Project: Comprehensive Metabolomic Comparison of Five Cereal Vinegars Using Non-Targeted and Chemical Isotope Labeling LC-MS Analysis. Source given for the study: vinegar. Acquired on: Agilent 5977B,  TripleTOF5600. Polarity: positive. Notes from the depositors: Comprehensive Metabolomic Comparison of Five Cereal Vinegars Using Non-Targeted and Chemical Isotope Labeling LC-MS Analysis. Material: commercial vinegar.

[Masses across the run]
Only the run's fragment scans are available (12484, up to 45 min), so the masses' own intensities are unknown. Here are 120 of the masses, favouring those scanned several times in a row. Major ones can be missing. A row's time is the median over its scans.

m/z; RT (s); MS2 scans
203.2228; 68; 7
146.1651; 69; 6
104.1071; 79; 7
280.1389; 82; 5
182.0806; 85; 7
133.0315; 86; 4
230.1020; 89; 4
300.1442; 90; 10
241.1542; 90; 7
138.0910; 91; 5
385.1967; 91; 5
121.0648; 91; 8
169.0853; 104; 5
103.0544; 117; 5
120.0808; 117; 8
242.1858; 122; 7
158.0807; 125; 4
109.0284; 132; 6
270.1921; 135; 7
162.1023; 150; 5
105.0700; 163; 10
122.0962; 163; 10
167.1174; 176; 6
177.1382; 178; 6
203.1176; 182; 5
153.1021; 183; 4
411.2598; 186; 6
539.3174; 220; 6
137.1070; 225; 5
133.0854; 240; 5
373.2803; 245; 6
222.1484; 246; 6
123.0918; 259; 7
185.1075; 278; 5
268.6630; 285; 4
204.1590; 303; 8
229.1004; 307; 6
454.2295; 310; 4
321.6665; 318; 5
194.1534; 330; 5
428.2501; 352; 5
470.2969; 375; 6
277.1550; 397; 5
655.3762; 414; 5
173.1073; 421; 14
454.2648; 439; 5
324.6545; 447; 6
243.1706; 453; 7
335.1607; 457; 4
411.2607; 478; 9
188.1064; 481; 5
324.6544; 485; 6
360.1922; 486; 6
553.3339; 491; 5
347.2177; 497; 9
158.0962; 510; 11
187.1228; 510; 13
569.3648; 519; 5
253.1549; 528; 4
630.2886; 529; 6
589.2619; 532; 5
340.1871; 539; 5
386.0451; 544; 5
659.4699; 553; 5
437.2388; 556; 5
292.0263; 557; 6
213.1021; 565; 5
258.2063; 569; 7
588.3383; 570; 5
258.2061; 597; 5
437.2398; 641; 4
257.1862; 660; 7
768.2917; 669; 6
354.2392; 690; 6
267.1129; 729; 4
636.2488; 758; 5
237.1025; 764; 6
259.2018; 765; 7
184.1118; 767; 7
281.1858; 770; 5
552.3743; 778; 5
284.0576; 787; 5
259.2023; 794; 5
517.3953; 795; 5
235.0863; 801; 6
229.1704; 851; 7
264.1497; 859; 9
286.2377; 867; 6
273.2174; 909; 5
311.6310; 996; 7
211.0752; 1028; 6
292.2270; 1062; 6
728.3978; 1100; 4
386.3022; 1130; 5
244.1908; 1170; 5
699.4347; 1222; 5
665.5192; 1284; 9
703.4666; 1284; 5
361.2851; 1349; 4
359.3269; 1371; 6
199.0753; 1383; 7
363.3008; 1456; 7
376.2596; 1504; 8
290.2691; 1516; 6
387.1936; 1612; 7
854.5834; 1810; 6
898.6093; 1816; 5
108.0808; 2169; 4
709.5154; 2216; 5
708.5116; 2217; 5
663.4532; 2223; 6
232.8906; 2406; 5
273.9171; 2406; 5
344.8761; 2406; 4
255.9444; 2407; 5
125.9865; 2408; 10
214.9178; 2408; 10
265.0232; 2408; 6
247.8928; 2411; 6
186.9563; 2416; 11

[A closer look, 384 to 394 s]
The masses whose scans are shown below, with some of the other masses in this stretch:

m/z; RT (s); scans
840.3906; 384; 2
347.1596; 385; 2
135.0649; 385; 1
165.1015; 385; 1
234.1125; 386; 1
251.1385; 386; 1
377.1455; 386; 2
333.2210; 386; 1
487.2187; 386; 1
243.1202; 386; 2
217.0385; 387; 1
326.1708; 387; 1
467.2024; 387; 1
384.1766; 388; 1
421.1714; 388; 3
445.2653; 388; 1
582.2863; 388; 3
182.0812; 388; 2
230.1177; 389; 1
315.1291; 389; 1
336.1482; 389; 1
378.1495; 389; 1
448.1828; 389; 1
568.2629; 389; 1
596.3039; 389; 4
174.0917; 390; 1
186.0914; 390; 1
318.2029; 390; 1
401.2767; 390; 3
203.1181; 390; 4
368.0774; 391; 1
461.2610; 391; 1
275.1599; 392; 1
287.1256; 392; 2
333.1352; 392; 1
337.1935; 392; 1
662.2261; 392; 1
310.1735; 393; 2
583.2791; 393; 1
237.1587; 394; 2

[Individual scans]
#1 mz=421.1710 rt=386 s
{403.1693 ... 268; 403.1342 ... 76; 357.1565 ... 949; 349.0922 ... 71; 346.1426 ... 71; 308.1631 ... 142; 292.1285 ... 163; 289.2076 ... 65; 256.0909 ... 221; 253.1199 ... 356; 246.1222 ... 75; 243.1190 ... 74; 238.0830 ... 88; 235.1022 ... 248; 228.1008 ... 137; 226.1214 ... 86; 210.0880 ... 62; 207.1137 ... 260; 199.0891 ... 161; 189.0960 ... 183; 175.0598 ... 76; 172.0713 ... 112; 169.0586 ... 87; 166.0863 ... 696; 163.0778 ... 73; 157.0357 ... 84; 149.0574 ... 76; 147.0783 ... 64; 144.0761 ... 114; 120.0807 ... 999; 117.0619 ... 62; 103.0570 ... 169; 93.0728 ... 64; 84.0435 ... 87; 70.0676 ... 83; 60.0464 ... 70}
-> Likely formula C19H24N4O7 ([M+H]+, ion C19H25N4O7+). Estimated probability 0.81.
Assigned peaks: 357.1565 = C18H21N4O4+ (CH2O2 + H2O lost) | 292.1285 = C14H18N3O4+ | 256.0909 = C10H14N3O5+ | 253.1199 = C12H17N2O4+ | 246.1222 = C13H16N3O2+ | 243.1190 = C7H19N2O7+ | 238.0830 = C10H12N3O4+ | 235.1022 = C7H15N4O5+ | 210.0880 = C9H12N3O3+ | 207.1137 = C11H15N2O2+ | 175.0598 = C7H11O5+ | 172.0713 = C6H10N3O3+ | 166.0863 = C9H12NO2+ | 157.0357 = C4H5N4O3+ | 144.0761 = C5H10N3O2+ | 120.0807 = C8H10N+ | 84.0435 = C4H6NO+

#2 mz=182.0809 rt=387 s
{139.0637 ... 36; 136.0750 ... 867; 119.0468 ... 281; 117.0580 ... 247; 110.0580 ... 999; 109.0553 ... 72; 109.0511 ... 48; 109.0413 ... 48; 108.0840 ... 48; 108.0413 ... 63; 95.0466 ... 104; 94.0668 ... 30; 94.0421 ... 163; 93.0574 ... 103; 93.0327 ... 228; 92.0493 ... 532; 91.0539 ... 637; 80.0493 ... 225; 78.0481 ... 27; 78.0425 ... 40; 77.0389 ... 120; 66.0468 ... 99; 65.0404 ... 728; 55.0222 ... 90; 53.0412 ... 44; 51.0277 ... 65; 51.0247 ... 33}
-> Likely formula C9H11NO3 ([M+H]+, ion C9H12NO3+). Estimated probability 0.93.
Assigned peaks: 136.0750 = C8H10NO+ (CH2O2 lost) | 117.0580 = C8H7N+• | 94.0421 = C6H6O+• | 93.0327 = C6H5O+ (C3H7NO2 lost) | 92.0493 = C6H6N+ (C3H6O3 lost) | 91.0539 = C7H7+ (C2H5NO3 lost) | 80.0493 = C5H6N+ | 77.0389 = C6H5+

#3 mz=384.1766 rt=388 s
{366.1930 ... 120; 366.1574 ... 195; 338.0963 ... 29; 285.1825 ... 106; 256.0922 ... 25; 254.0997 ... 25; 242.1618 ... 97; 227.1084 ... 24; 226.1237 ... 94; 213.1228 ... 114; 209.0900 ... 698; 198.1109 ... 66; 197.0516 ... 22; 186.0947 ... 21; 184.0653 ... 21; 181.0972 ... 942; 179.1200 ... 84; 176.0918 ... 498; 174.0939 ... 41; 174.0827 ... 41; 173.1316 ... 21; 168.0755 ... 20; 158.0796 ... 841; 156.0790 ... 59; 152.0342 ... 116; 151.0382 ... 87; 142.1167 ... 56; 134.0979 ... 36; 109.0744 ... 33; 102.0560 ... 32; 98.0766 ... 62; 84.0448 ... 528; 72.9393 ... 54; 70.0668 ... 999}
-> Ion formula probably C17H26N3O7+. Estimated probability 0.67.
Structure candidates for C17H25N3O7 [M+H]+, most likely first: CCOC(=O)C(CCC(=O)O)NC(=O)C1CCCN1C(=O)C1CCC(=O)N1 (in silico) 10% | none of these 90%
Assigned peaks: 285.1825 = C14H25N2O4+ (C3HNO3 lost) | 226.1237 = C15H16NO+ | 213.1228 = C10H17N2O3+ | 181.0972 = C9H13N2O2+ | 176.0918 = C7H14NO4+ | 152.0342 = C7H6NO3+ | 151.0382 = C8H7O3+ | 84.0448 = C4H6NO+

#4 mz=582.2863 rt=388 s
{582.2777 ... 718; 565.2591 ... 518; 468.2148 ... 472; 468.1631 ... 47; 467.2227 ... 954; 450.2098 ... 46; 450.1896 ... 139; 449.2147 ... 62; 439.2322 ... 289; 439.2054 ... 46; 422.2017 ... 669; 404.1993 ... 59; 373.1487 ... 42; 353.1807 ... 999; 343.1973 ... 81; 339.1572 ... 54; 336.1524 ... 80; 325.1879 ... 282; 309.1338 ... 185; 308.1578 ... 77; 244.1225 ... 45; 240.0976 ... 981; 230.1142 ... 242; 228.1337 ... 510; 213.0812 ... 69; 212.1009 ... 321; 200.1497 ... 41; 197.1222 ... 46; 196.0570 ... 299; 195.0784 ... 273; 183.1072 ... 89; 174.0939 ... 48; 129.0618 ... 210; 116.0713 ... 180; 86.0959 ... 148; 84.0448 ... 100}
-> Neutral losses: NH3 to 565.2591. Low-mass fragments fit 116.0713 C5H10NO2+, 86.0959 C5H12N+, 84.0448 C4H6NO+. Formula candidates: C28H44N3O8S+, score 0.09.

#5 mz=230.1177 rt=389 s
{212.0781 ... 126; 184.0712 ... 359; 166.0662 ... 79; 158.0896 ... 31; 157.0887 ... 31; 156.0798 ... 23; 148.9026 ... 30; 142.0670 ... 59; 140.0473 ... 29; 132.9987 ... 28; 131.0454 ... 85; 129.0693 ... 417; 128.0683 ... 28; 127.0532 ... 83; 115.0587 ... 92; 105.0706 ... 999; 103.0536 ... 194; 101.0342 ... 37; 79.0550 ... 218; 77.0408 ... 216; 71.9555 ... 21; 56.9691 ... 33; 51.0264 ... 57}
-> Low-mass fragments fit 105.0706 C8H9+, 79.0550 C6H7+.

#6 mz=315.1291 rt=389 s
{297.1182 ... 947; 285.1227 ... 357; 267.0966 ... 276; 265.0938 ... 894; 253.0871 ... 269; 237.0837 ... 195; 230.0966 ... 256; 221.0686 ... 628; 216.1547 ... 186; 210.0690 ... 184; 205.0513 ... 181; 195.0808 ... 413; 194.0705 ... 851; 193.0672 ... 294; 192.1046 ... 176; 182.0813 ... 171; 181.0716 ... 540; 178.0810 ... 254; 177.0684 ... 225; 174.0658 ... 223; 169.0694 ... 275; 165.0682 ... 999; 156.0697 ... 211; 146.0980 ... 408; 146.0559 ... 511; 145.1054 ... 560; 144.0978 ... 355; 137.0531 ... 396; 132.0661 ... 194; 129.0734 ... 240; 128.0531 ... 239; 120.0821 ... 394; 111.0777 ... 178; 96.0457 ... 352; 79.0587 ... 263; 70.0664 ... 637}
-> Neutral losses: H2O to 297.1182, C6H6 to 237.0837. Low-mass fragments fit 132.0661 C5H10NO3+.

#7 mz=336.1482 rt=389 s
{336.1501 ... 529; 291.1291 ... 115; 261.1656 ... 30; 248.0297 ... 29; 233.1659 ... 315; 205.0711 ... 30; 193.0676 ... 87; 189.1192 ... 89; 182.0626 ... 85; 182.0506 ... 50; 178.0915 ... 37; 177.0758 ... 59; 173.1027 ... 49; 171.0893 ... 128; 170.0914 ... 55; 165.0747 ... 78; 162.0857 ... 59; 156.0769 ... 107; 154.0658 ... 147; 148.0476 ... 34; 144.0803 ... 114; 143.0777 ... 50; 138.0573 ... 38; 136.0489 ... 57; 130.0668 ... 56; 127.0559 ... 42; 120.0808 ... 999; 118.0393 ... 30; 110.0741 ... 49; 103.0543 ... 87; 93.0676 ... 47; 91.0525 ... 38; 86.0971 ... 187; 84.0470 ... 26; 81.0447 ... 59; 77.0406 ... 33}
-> Low-mass fragments fit 120.0808 C8H10N+, 103.0543 C8H7+, 86.0971 C5H12N+, 81.0447 C4H5N2+.

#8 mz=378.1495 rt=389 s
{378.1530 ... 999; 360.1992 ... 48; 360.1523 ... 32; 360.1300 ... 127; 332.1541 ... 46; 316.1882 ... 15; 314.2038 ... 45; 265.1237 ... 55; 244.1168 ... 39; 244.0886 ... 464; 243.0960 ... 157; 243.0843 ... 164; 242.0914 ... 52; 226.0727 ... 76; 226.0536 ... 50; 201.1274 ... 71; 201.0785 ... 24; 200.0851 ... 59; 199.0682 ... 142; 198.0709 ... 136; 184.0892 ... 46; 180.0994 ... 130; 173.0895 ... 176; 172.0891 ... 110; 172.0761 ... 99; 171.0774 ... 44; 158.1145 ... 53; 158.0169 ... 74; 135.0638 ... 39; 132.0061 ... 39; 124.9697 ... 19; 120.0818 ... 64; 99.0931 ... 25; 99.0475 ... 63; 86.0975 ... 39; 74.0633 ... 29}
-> [M+H]+ of C17H20N4O6, probably Riboflavin, Cc1cc2nc3c(=O)[nH]c(=O)nc-3n(CC(O)C(O)C(O)CO)c2cc1C. Estimated probability 0.74. Class: Pteridines and derivatives. What was isolated is the M+1 isotope of that ion.

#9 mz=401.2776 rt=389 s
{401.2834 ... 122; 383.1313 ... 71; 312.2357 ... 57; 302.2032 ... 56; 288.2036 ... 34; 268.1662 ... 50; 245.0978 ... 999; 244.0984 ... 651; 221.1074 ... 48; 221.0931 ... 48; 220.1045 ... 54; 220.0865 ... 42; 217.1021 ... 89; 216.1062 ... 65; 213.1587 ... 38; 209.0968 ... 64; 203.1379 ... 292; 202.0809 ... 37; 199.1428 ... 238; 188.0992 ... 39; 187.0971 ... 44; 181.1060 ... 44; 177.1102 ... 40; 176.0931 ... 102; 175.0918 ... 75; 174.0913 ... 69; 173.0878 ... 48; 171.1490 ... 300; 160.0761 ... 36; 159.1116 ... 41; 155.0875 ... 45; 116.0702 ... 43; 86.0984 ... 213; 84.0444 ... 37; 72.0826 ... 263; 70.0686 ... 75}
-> Ion formula probably C19H37N4O5+. A better scan would help confirm this. Some main peaks are unassigned, so the spectrum may be mixed.

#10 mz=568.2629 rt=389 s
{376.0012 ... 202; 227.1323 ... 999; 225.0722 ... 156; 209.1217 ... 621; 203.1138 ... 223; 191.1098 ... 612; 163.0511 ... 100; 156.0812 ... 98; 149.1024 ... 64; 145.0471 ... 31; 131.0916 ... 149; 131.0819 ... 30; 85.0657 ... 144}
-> Low-mass fragments fit 156.0812 C11H10N+, 85.0657 C5H9O+.

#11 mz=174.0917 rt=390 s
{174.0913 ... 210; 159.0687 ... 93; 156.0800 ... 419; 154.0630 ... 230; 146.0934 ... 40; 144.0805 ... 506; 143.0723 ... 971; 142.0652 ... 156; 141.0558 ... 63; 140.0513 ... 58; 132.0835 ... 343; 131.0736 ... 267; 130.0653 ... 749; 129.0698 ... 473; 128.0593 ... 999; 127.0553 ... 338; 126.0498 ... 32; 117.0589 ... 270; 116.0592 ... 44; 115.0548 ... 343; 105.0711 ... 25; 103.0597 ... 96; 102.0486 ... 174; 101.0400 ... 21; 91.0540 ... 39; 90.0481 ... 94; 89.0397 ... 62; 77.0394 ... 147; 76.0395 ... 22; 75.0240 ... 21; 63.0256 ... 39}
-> Ion formula C11H12NO+; adduct and structure open. May be an in-source fragment. Estimated probability 1.00.
Assigned peaks: 174.0913 = C11H12NO+ precursor | 156.0800 = C11H10N+ (H2O lost) | 144.0805 = C10H10N+ (CH2O lost) | 143.0723 = C10H9N+• | 142.0652 = C10H8N+ (CH4O lost) | 131.0736 = C9H9N+• | 130.0653 = C9H8N+ (C2H4O lost) | 129.0698 = C10H9+ (CH3NO lost) | 127.0553 = C10H7+ (CH5NO lost) | 115.0548 = C9H7+ (C2H5NO lost) | 89.0397 = C7H5+ (C4H7NO lost) | 77.0394 = C6H5+ (C5H7NO lost)

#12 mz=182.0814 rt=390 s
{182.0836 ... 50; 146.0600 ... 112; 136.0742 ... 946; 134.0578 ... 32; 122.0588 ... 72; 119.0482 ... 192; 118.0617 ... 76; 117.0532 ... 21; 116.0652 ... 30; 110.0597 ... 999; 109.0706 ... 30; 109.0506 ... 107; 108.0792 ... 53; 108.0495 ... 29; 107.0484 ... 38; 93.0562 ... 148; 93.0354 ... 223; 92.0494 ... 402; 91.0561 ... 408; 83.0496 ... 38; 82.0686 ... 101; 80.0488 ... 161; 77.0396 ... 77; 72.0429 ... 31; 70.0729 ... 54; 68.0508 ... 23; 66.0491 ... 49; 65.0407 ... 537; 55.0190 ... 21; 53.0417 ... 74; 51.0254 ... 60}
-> Likely formula C9H11NO3 ([M+H]+, ion C9H12NO3+).

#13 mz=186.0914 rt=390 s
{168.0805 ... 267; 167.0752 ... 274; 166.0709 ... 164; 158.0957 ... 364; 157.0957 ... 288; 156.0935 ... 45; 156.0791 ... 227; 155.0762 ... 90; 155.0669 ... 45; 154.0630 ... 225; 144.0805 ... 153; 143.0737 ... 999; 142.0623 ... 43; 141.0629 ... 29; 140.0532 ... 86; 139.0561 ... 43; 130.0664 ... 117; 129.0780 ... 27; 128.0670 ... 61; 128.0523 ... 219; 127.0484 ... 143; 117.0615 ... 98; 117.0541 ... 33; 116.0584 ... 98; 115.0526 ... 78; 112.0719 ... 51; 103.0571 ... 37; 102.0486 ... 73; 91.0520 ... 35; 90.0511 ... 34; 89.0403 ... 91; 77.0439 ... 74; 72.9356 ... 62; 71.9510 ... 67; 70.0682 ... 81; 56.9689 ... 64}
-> Ion formula C12H12NO+; adduct and structure open. May be an in-source fragment. Estimated probability 0.98.
Assigned peaks: 168.0805 = C12H10N+ (H2O lost) | 158.0957 = C11H12N+ (CO lost) | 144.0805 = C10H10N+ (C2H2O lost) | 143.0737 = C10H9N+• | 130.0664 = C9H8N+ (C3H4O lost)

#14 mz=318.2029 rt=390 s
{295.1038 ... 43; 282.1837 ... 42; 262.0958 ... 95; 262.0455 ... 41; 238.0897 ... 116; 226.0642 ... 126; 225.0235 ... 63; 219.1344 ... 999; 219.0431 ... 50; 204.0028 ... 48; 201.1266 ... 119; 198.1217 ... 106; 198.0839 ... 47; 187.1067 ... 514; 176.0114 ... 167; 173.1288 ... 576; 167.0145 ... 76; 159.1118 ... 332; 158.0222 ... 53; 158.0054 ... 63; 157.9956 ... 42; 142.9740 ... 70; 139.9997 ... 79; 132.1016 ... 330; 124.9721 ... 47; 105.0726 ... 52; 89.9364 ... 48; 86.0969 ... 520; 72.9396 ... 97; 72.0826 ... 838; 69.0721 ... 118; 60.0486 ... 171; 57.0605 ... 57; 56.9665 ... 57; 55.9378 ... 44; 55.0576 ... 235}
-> Likely formula C14H27N3O5 ([M+H]+, ion C14H28N3O5+). Estimated probability 0.93. Class: Carboxylic acids and derivatives. A better scan would help confirm this.
Structure candidates for C14H27N3O5 [M+H]+, most likely first: Ser-Val-Leu, CC(C)CC(NC(=O)C(NC(=O)C(N)CO)C(C)C)C(=O)O 7% | Ser-Val-Ile, CCC(C)C(NC(=O)C(NC(=O)C(N)CO)C(C)C)C(=O)O 5% | none of these 88%
Assigned peaks: 219.1344 = C9H19N2O4+ (C5H9NO lost) | 201.1266 = C12H15N3+• | 187.1067 = C8H15N2O3+ | 173.1288 = C8H17N2O2+ | 159.1118 = C7H15N2O2+ | 132.1016 = C6H14NO2+ | 86.0969 = C5H12N+

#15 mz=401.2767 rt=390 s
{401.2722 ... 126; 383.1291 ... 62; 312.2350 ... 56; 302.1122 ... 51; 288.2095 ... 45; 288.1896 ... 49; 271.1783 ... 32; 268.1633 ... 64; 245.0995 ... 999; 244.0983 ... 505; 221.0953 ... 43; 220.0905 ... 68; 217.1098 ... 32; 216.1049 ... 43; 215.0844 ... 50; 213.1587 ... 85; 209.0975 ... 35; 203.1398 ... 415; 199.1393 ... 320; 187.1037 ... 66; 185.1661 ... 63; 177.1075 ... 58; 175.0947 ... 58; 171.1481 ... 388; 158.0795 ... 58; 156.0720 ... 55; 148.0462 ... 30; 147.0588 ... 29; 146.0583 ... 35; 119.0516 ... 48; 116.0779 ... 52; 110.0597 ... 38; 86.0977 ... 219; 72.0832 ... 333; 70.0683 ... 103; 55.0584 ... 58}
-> Likely formula C19H36N4O5 ([M+H]+, ion C19H37N4O5+). A better scan would help confirm this. Estimated probability 0.80.
Structure candidates for C19H36N4O5 [M+H]+, most likely first: CCC(C)C(NC(=O)C(NC(=O)C(N)C(C)C)C(C)C)C(=O)NC(C)C(=O)O 10% | CCC(C)C(NC(=O)C(C)NC(=O)C(NC(=O)C(N)C(C)C)C(C)C)C(=O)O (in silico) 5% | CC(C)CC(NC(=O)C(C)NC(=O)C(NC(=O)C(N)C(C)C)C(C)C)C(=O)O (in silico) 3% | none of these 82%
Assigned peaks: 401.2722 = C19H37N4O5+ precursor | 245.0995 = C9H15N3O5+• | 215.0844 = C17H11+ | 213.1587 = C11H21N2O2+ | 203.1398 = C9H19N2O3+ | 185.1661 = C10H21N2O+ | 171.1481 = C9H19N2O+

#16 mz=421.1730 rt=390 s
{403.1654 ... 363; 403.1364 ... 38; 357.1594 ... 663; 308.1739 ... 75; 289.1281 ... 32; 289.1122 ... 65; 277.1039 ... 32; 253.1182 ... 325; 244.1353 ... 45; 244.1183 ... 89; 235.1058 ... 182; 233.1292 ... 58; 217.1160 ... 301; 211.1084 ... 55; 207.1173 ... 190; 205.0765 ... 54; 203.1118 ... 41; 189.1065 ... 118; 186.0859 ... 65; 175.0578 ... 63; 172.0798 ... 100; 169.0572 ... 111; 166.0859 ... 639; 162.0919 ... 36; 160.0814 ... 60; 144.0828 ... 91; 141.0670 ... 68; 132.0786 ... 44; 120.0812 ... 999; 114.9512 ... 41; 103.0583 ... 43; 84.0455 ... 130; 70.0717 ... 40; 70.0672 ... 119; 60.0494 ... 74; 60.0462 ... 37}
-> Ion formula probably C19H25N4O7+. Estimated probability 0.54.
Assigned peaks: 289.1122 = C10H17N4O6+ | 253.1182 = C12H17N2O4+ | 244.1183 = C11H18NO5+ | 233.1292 = C13H17N2O2+ | 211.1084 = C10H15N2O3+ | 207.1173 = C16H15+ | 205.0765 = C14H9N2+ | 166.0859 = C9H12NO2+ | 141.0670 = C6H9N2O2+ | 120.0812 = C8H10N+ | 84.0455 = C4H6NO+

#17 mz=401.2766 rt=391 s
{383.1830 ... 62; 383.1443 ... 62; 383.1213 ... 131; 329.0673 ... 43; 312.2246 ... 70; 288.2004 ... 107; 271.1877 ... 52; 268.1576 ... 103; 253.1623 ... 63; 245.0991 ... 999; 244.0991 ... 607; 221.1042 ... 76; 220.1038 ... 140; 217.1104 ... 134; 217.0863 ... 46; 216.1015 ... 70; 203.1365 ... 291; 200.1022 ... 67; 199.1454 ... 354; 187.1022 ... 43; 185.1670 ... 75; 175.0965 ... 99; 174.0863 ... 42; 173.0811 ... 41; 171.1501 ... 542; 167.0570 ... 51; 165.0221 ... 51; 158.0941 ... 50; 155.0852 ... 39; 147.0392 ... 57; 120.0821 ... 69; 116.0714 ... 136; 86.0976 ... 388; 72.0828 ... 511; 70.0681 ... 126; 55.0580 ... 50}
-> Likely formula C19H36N4O5 ([M+H]+, ion C19H37N4O5+). A better scan would help confirm this. Estimated probability 0.88.
Structure candidates for C19H36N4O5 [M+H]+, most likely first: CCC(C)C(NC(=O)C(NC(=O)C(N)C(C)C)C(C)C)C(=O)NC(C)C(=O)O 11% | CCC(C)C(NC(=O)C(C)NC(=O)C(NC(=O)C(N)C(C)C)C(C)C)C(=O)O (in silico) 5% | CC(C)CC(NC(=O)C(C)NC(=O)C(NC(=O)C(N)C(C)C)C(C)C)C(=O)O (in silico) 4% | none of these 80%
Assigned peaks: 268.1576 = C17H20N2O+• | 245.0991 = C9H15N3O5+• | 217.1104 = C13H15NO2+• | 217.0863 = C13H13O3+ | 216.1015 = C13H14NO2+ | 200.1022 = C8H14N3O3+ | 199.1454 = C10H19N2O2+ | 174.0863 = C6H12N3O3+ | 171.1501 = C9H19N2O+ | 167.0570 = C6H7N4O2+ | 147.0392 = C4H7N2O4+ | 116.0714 = C5H10NO2+ | 86.0976 = C5H12N+

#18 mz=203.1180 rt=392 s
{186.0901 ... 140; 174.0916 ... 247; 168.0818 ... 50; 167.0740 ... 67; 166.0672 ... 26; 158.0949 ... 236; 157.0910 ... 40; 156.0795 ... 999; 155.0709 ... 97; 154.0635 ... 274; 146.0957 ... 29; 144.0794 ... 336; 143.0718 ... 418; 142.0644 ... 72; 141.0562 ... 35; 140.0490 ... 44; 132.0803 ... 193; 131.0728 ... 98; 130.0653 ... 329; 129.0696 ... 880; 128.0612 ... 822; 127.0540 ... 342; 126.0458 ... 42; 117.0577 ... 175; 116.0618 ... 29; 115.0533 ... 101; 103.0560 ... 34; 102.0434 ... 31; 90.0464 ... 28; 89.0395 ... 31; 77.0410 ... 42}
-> Ion formula C12H15N2O+; adduct and structure open. May be an in-source fragment. Estimated probability 1.00.
Assigned peaks: 186.0901 = C12H12NO+ (NH3 lost) | 174.0916 = C11H12NO+ (CH3N lost) | 168.0818 = C12H10N+ (H2O + NH3 lost) | 143.0718 = C10H9N+• | 142.0644 = C10H8N+ (C2H7NO lost) | 140.0490 = C10H6N+ | 132.0803 = C9H10N+ (C3H5NO lost) | 130.0653 = C9H8N+ (C3H7NO lost) | 129.0696 = C10H9+ (C2H6N2O lost) | 128.0612 = C10H8+• | 127.0540 = C10H7+ (C2H8N2O lost) | 117.0577 = C8H7N+• | 115.0533 = C9H7+ (C3H8N2O lost)

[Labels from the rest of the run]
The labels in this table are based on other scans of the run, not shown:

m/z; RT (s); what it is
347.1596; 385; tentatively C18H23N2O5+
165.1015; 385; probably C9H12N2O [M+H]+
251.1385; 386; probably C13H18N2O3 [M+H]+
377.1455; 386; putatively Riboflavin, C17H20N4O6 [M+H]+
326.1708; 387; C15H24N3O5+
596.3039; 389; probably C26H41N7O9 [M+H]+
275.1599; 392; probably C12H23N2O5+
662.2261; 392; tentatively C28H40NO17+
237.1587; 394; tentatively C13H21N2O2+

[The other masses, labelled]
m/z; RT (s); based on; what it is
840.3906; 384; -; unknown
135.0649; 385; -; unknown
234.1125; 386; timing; probably [M+H-NH3]+ of the molecule that gives 251.1385 (C13H18N2O3)
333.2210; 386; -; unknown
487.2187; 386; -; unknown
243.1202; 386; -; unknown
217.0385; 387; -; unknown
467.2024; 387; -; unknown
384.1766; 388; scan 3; tentatively C17H26N3O7+
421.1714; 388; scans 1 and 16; probably C19H24N4O7 [M+H]+
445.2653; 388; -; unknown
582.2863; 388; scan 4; unknown
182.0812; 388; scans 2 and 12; probably C9H11NO3 [M+H]+
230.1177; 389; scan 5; unknown
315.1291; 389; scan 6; unknown
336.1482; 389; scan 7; unknown
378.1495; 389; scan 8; perhaps an isotope peak of C17H21N4O6+
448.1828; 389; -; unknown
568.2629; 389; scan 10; unknown
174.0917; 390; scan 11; C11H12NO+
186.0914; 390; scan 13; probably C12H12NO+
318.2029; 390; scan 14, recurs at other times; probably C14H27N3O5 [M+H]+ (perhaps background, or a peak's tail)
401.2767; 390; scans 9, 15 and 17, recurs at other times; probably C19H36N4O5 [M+H]+ (perhaps background, or a peak's tail)
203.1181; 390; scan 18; C12H15N2O+
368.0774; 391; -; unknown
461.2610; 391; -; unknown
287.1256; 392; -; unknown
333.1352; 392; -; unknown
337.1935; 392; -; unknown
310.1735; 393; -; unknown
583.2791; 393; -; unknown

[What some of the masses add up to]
- At 386 s, 2 masses probably come from one molecule, C13H18N2O3: 251.1385 [M+H]+ and 234.1125 [M+H-NH3]+.